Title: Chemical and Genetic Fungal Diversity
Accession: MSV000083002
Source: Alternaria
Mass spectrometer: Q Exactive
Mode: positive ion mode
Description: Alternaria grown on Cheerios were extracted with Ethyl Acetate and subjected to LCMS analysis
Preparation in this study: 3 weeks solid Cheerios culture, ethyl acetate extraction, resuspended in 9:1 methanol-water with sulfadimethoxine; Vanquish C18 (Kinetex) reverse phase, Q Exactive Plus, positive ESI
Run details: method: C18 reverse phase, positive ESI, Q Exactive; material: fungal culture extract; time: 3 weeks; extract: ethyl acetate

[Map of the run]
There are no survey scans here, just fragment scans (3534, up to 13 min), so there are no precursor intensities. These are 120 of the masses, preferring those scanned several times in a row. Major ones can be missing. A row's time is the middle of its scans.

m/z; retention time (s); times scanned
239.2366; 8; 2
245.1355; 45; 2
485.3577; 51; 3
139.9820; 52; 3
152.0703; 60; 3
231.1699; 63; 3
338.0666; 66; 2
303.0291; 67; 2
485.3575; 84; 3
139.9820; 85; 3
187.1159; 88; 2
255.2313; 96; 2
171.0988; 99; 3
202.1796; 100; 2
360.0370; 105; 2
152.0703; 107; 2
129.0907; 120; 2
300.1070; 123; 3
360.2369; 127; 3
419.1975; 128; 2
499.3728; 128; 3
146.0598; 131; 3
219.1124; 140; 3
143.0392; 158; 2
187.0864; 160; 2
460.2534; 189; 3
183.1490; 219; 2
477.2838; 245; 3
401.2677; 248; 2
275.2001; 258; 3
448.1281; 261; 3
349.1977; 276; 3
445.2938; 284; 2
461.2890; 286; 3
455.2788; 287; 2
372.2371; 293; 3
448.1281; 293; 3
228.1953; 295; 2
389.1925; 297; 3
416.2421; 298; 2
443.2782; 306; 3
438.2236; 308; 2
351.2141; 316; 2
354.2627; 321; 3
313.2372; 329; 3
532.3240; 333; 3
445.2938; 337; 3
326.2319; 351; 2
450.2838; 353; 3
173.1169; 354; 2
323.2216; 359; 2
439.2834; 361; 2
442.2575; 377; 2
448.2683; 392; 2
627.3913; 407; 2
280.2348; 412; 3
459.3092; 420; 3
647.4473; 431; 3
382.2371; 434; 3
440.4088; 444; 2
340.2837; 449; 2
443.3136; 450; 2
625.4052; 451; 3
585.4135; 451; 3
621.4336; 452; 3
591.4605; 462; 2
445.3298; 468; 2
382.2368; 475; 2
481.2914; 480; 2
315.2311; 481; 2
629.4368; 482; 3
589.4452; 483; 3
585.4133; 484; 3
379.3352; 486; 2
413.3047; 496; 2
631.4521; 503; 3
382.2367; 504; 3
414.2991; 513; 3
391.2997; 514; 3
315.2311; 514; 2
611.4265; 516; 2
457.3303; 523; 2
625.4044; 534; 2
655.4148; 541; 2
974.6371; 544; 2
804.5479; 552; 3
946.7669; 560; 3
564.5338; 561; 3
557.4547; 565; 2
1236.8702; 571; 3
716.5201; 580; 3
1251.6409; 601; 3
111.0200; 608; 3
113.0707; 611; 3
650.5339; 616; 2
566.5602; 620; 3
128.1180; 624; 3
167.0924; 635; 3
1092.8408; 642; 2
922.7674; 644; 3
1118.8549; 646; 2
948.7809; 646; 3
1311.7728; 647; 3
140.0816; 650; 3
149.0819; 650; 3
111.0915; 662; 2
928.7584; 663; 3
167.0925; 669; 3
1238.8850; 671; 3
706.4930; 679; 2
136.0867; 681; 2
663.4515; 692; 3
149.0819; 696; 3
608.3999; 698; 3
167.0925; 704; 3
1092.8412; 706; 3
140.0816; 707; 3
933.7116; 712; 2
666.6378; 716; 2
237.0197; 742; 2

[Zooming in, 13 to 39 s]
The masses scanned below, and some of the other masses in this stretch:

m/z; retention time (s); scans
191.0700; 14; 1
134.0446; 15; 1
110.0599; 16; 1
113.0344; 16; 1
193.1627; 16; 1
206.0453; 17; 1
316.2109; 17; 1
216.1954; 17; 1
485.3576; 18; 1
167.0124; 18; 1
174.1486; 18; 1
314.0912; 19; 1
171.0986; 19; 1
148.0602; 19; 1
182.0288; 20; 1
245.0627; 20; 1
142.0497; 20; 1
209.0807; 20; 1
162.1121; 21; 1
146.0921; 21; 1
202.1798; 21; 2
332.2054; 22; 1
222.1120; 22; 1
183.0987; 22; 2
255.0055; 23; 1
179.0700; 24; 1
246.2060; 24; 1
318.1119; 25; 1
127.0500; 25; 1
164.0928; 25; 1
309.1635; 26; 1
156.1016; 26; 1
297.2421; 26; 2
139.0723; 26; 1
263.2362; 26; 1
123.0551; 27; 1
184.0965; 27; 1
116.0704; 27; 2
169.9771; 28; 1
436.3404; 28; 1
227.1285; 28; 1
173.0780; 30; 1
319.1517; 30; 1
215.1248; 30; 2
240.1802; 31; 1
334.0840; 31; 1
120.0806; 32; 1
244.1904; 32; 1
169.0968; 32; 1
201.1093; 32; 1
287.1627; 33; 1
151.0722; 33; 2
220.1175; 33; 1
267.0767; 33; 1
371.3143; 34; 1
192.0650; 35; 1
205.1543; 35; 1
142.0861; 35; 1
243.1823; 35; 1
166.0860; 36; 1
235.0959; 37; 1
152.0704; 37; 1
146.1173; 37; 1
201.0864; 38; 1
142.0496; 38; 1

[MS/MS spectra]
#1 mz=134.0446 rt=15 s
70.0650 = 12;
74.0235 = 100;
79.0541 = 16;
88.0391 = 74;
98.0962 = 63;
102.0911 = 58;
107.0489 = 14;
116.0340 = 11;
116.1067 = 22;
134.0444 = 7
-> [M+H]+ of C4H7NO4; a weak lead is Aspartic acid, NC(CC(=O)O)C(=O)O or something close to it. Likely class: Carboxylic acids and derivatives.
Ranked candidates for C4H7NO4 [M+H]+: Aspartic acid, NC(CC(=O)O)C(=O)O: 0.37; 2-acetyloxy-2-aminoacetic acid, CC(=O)OC(N)C(=O)O: 0.03; none of these: 0.60

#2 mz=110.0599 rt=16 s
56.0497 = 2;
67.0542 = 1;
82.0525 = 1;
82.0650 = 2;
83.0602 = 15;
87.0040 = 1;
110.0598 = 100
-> Ion formula C6H8NO+; adduct and structure open. A better scan would help confirm this.

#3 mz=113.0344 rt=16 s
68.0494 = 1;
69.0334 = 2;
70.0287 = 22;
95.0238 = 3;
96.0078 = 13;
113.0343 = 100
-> Ion formula C4H5N2O2+; adduct and structure open. Likely class: Diazines.

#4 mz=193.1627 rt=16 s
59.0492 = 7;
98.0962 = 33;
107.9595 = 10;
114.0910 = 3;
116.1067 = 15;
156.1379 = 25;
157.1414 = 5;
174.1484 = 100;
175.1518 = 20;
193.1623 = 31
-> Likely Triisopropanolamine, CC(O)CN(CC(C)O)CC(C)O (C9H21NO3, [M+H]+). Likely class: Organonitrogen compounds. The selected precursor is its M+1 isotope peak.

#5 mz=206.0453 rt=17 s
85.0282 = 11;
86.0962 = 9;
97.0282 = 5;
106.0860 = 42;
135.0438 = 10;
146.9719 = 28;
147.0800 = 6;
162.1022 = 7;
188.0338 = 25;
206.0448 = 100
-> Ion C5H13NNaO4S+, likely [M+Na]+ of C5H13NO4S; structure open. A better scan would help confirm this.
Ranked candidates for C5H13NO4S [M+Na]+: choline sulfate, C[N+](C)(C)CCOS(=O)(=O)[O-]: 0.11; none of these: 0.89

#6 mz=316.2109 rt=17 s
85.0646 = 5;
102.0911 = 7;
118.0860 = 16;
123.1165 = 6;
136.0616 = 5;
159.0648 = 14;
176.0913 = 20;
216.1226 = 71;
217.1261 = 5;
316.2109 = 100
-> [M+H]+ of C16H29NO5; best candidate, uncertain: COC(=O)CCC(=O)OCCN1C(C)(C)CC(O)CC1(C)C.
Ranked candidates for C16H29NO5 [M+H]+: COC(=O)CCC(=O)OCCN1C(C)(C)CC(O)CC1(C)C: 0.63; C=C(CC(=O)OC)OOCCN1C(C)(C)CC(O)CC1(C)C: 0.06; COC(=O)CCC(=O)OCCN1C(C)(C)CCC(O)C1(C)C: 0.03; none of these: 0.28

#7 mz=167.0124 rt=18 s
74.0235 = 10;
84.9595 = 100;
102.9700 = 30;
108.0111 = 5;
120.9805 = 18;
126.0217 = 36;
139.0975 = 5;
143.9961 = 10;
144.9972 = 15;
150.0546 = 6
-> Reads as inorganic or metal-containing ion. A better scan would help confirm this.

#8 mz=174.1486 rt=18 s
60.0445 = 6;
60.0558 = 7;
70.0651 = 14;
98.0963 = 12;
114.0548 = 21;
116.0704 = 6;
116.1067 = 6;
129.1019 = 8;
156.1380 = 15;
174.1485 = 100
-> Ion formula C9H20NO2+; adduct and structure open.

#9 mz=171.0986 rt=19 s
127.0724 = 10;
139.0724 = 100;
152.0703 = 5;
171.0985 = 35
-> Likely 2-N-(methoxymethyl)-1,3,5-triazine-2,4,6-triamine, COCNc1nc(N)nc(N)n1 (C5H10N6O, [M+H]+). Likely class: Triazines.
Ranked candidates for C5H10N6O [M+H]+: 2-N-(methoxymethyl)-1,3,5-triazine-2,4,6-triamine, COCNc1nc(N)nc(N)n1: 0.73; none of these: 0.27

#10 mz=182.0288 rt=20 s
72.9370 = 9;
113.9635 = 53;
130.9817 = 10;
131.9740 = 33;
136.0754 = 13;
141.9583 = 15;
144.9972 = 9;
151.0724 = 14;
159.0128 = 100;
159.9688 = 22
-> No annotation.

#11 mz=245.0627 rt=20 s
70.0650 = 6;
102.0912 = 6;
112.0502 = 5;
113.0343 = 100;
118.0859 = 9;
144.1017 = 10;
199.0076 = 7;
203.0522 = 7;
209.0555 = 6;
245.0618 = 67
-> Ion formula probably C8H14NaO7+. This ion alone may not settle the call. Some main peaks are unassigned, so the spectrum may be mixed.

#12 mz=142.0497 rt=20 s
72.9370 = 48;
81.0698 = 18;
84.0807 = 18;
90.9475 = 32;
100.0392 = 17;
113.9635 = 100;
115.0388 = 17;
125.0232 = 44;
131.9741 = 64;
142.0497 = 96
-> Ion formula C6H8NO3+; adduct and structure open. A better scan would help confirm this. Some main peaks are unassigned, so the spectrum may be mixed.

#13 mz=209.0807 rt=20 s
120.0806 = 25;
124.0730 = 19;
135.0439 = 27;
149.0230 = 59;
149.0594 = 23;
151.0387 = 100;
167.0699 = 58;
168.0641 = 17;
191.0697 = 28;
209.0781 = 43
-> Tentative formulas, best first: C11H13O4+ 0.91. Neutral losses: H2O to 191.0697, C2H2O to 167.0699, C2H4O2 to 149.0594.

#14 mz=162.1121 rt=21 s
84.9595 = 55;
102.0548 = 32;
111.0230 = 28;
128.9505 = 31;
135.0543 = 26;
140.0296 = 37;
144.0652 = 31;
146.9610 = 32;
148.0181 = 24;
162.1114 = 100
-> Ion formula probably C7H16NO3+.

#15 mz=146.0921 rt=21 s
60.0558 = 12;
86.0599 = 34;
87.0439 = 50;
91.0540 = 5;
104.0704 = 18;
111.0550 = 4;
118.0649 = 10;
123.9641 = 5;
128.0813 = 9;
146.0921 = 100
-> Ion C5H12N3O2+, likely [M+H]+ of C5H11N3O2; structure open. Likely class: Carboxylic acids and derivatives.

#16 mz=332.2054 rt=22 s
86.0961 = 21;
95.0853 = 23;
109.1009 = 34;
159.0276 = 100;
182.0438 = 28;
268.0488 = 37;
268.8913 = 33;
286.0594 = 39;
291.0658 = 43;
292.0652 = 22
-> Ion formula probably C16H30NO6+. A better scan would help confirm this.

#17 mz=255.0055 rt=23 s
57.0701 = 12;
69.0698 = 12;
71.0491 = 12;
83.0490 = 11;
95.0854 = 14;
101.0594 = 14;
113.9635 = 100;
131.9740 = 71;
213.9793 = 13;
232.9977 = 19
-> Likely iron adduct ion: FeC8H11N2O4+.

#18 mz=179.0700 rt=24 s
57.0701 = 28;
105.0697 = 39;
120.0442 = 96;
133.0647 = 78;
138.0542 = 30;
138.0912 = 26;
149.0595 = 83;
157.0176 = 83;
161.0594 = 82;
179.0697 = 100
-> Ion C10H11O3+, likely [M+H]+ of C10H10O3; structure open.

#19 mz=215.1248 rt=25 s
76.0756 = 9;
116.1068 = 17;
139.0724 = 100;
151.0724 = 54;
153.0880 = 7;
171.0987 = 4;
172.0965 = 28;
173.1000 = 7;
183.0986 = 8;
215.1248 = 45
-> [M+H]+ of C7H14N6O2; best candidate, uncertain: 2-N,4-N-bis(methoxymethyl)-1,3,5-triazine-2,4,6-triamine, COCNc1nc(N)nc(NCOC)n1. Likely class: Triazines.
Ranked candidates for C7H14N6O2 [M+H]+: 2-N,4-N-bis(methoxymethyl)-1,3,5-triazine-2,4,6-triamine, COCNc1nc(N)nc(NCOC)n1: 0.67; 2-N,2-N-bis(methoxymethyl)-1,3,5-triazine-2,4,6-triamine, COCN(COC)c1nc(N)nc(N)n1: 0.10; none of these: 0.23

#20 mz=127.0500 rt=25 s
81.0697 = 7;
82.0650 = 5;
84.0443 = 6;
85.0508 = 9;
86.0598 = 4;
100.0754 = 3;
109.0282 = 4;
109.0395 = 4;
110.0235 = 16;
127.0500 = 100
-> Ion C5H7N2O2+, likely [M+H]+ of C5H6N2O2; structure open.

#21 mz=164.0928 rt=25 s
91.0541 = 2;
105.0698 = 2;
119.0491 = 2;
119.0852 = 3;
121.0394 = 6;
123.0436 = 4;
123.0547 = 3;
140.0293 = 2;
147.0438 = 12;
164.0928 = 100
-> By mass alone: 123.0547 C6H7N2O+, 119.0852 C9H11+, 105.0698 C8H9+, 91.0541 C7H7+.

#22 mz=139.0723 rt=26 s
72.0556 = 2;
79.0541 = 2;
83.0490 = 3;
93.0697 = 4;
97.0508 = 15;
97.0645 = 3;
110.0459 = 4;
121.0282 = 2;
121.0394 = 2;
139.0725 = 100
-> Ion C4H7N6+, likely [M+H]+ of C4H6N6; structure open. A better scan would help confirm this.
Ranked candidates for C4H6N6 [M+H]+: 6-(methylideneamino)-1,3,5-triazine-2,4-diamine, C=Nc1nc(N)nc(N)n1: 0.37; 5,6-diiminopyrimidine-2,4-diamine, N=C1N=C(N)N=C(N)C1=N: 0.10; none of these: 0.53

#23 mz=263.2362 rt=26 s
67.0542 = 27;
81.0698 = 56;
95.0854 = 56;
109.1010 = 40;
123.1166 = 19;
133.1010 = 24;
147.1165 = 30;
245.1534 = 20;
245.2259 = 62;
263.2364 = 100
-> Ion formula C18H31O+; adduct and structure open. Likely class: Fatty Acyls.

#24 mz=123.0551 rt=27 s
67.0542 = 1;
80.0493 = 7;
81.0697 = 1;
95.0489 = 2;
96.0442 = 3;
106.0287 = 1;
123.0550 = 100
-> Ion formula C6H7N2O+; adduct and structure open. Likely class: Pyridines and derivatives.

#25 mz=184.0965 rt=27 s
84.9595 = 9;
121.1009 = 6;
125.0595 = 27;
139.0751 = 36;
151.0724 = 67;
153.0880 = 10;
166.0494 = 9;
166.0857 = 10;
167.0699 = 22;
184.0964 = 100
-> Ion formula C9H14NO3+; adduct and structure open.

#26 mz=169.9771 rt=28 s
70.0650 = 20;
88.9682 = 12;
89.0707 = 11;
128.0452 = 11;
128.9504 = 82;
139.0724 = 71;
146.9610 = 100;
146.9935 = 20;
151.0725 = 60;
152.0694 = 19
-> Likely iron adduct ion: FeC4H6N2O2+. A better scan would help confirm this.

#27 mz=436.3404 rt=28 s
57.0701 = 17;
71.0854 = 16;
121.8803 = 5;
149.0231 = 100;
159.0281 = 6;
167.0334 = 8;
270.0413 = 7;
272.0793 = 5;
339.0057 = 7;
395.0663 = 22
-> Ion C26H46NO4+, likely [M+NH4]+ of C26H42O4; structure open. Likely class: Benzene and substituted derivatives. A better scan would help confirm this.
Ranked candidates for C26H42O4 [M+NH4]+: Dinonyl phthalate, CCCCCCCCCOC(=O)c1ccccc1C(=O)OCCCCCCCCC: 0.10; Octyl decyl phthalate, CCCCCCCCCCOC(=O)c1ccccc1C(=O)OCCCCCCCC: 0.05; 1-O-heptyl 2-O-undecyl benzene-1,2-dicarboxylate, CCCCCCCCCCCOC(=O)c1ccccc1C(=O)OCCCCCCC: 0.03; bis(2-ethylheptyl) benzene-1,2-dicarboxylate, CCCCCC(CC)COC(=O)c1ccccc1C(=O)OCC(CC)CCCCC: 0.03; none of these: 0.79

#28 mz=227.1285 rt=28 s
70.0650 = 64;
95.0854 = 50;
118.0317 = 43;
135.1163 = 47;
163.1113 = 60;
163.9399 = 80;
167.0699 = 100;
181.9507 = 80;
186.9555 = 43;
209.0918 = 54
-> Neutral losses: C5H8O4 to 95.0854. By mass alone: 163.1113 C11H15O+, 135.1163 C10H15+, 95.0854 C7H11+, 70.0650 C4H8N+. Often a marker: 70.0650 (proline immonium); isomers are possible.

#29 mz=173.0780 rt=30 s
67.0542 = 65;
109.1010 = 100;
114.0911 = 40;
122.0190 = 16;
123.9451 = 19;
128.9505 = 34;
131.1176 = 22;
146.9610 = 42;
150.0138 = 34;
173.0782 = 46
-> Reads as inorganic or metal-containing ion. A better scan would help confirm this.

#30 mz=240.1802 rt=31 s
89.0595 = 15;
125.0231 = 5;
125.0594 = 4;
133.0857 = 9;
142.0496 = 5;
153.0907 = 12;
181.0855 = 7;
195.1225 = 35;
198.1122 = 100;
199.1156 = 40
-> Ion formula probably C10H26NO5+. A better scan would help confirm this. Some main peaks are unassigned, so the spectrum may be mixed.

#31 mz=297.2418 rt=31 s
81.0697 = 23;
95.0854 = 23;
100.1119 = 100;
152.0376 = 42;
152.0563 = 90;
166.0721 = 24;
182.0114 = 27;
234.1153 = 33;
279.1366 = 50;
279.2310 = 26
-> Ion formula C18H33O3+; adduct and structure open. Some main peaks are unassigned, so the spectrum may be mixed.

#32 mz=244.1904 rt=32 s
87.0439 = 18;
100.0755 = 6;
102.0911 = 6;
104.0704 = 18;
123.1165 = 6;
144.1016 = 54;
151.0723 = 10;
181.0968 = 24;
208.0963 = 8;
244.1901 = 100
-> Ion C13H26NO3+, likely [M+H]+ of C13H25NO3; structure open.
Ranked candidates for C13H25NO3 [M+H]+: CC(=O)OCCN1C(C)(C)CC(O)CC1(C)C (in silico): 0.09; CC1(C)CC(O)CC(C)(C)N1CCCC(=O)O: 0.03; none of these: 0.88

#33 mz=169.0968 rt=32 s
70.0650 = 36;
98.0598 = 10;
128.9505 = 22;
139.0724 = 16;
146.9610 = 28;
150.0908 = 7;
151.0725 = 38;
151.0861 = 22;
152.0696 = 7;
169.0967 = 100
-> Ion formula C8H13N2O2+; adduct and structure open.

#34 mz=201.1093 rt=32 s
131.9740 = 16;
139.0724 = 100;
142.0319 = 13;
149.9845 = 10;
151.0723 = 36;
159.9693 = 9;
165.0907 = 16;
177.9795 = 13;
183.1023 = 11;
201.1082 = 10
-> Ion C6H13N6O2+, likely [M+H]+ of C6H12N6O2; structure open. A better scan would help confirm this.
Ranked candidates for C6H12N6O2 [M+H]+: COCNc1nc(N)nc(NCO)n1: 0.17; none of these: 0.83

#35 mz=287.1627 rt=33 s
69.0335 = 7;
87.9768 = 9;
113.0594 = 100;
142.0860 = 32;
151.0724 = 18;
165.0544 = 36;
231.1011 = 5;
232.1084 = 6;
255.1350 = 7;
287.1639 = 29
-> Ion formula probably C18H23O3+. A better scan would help confirm this.
Ranked candidates: COc1cc(C2C(C)C=CC3CC=CCC32)oc(=O)c1C as [M+H]+ (in silico): 0.06; prosolanapyrone II, CC=CC=CCCCCC=Cc1cc(OC)c(CO)c(=O)o1 as [M+H-H2O]+: 0.04; none of these: 0.90

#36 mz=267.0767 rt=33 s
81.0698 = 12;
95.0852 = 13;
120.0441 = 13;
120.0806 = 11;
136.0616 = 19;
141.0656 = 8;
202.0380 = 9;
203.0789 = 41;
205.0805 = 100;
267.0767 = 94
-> Ion formula C10H16N2NaO3S+; adduct and structure open. This ion alone may not settle the call.

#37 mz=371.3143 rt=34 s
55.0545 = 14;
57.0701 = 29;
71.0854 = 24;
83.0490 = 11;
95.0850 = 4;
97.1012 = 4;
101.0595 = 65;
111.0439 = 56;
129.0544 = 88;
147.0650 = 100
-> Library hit: Di(2-ethylhexyl) adipate; C22H42O4; [M+H]+; C(CC)CC(CC)COC(=O)CCCCC(=O)OCC(CC)CCCC. (Lipids and lipid-like molecules / Fatty Acyls)

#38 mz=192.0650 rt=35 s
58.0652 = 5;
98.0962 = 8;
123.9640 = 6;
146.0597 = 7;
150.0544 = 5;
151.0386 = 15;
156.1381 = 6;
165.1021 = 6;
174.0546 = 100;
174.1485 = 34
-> Ion formula C10H10NO3+; adduct and structure open.

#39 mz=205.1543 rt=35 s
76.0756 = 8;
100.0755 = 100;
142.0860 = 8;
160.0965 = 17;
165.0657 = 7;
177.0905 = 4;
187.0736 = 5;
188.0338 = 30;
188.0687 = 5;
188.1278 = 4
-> Ion formula C9H21N2O3+; adduct and structure open.

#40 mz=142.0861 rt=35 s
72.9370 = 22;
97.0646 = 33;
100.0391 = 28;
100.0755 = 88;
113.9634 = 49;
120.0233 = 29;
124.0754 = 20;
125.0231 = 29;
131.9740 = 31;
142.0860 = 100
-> Ion formula C7H12NO2+; adduct and structure open.

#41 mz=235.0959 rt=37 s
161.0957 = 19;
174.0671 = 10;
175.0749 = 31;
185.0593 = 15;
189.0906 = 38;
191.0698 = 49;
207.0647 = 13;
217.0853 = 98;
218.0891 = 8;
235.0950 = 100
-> Ion C13H15O4+, likely [M+H]+ of C13H14O4; structure open.

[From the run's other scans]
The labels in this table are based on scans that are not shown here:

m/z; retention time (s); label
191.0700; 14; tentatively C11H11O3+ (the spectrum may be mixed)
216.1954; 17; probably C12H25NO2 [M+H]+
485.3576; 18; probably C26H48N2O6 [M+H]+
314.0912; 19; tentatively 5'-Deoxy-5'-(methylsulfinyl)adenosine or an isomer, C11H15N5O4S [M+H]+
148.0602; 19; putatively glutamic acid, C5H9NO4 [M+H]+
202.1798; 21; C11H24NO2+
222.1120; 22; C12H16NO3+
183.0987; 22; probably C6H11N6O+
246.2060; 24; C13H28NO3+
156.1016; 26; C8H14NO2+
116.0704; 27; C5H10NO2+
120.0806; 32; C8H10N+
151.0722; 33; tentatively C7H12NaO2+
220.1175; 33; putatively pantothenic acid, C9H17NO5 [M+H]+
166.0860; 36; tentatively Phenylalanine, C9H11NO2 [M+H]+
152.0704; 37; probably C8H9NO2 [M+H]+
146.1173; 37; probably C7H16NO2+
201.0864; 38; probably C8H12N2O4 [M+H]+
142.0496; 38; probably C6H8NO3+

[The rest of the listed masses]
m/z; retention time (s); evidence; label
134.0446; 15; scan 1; tentatively Aspartic acid or an isomer, C4H7NO4 [M+H]+
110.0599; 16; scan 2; probably C6H8NO+
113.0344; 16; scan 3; C4H5N2O2+
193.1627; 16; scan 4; perhaps an isotope peak of C9H22NO3+
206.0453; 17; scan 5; probably C5H13NO4S [M+Na]+
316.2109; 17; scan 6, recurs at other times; tentatively COC(=O)CCC(=O)OCCN1C(C)(C)CC(O)CC1(C)C, C16H29NO5 [M+H]+, usually a lab contaminant (perhaps background, or a peak's tail)
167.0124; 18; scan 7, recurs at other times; probably an inorganic or metal-containing ion (perhaps background, or a peak's tail)
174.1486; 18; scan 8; C9H20NO2+
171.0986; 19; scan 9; likely 2-N-(methoxymethyl)-1,3,5-triazine-2,4,6-triamine, C5H10N6O [M+H]+
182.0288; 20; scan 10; unknown
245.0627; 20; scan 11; tentatively C8H14NaO7+ (the spectrum may be mixed)
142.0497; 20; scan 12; probably C6H8NO3+ (the spectrum may be mixed)
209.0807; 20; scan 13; unknown
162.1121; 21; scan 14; tentatively C7H16NO3+
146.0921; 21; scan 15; probably C5H11N3O2 [M+H]+
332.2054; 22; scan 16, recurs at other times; tentatively C16H30NO6+ (perhaps background, or a peak's tail)
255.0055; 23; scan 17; probably an iron adduct ion
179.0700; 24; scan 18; probably C10H10O3 [M+H]+
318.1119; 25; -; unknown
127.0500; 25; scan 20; probably C5H6N2O2 [M+H]+
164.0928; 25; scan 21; unknown
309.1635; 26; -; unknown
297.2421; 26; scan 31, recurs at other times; probably C18H33O3+ (the spectrum may be mixed) (perhaps background, or a peak's tail)
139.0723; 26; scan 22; probably C4H6N6 [M+H]+
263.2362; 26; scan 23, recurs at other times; C18H31O+ (perhaps background, or a peak's tail)
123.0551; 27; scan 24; C6H7N2O+
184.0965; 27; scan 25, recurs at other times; C9H14NO3+ (perhaps background, or a peak's tail)
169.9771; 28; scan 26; probably an iron adduct ion
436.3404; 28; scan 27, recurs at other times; probably C26H42O4 [M+NH4]+ (perhaps background, or a peak's tail)
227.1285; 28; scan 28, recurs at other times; unknown (perhaps background, or a peak's tail)
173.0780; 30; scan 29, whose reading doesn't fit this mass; unknown
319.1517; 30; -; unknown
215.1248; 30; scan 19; tentatively 2-N,4-N-bis(methoxymethyl)-1,3,5-triazine-2,4,6-triamine, C7H14N6O2 [M+H]+, usually a lab contaminant
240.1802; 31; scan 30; tentatively C10H26NO5+ (the spectrum may be mixed)
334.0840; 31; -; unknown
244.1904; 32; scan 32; probably C13H25NO3 [M+H]+
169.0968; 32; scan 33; probably C8H13N2O2+
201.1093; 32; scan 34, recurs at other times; probably C6H12N6O2 [M+H]+ (perhaps background, or a peak's tail)
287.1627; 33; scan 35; tentatively C18H23O3+
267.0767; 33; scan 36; probably C10H16N2NaO3S+
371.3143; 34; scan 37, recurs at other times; putatively Di(2-ethylhexyl) adipate, C22H42O4 [M+H]+, usually a lab contaminant (perhaps background, or a peak's tail)
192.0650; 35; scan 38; C10H10NO3+
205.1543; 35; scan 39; C9H21N2O3+
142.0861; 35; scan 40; C7H12NO2+
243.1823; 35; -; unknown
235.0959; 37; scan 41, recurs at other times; probably C13H14O4 [M+H]+ (perhaps background, or a peak's tail)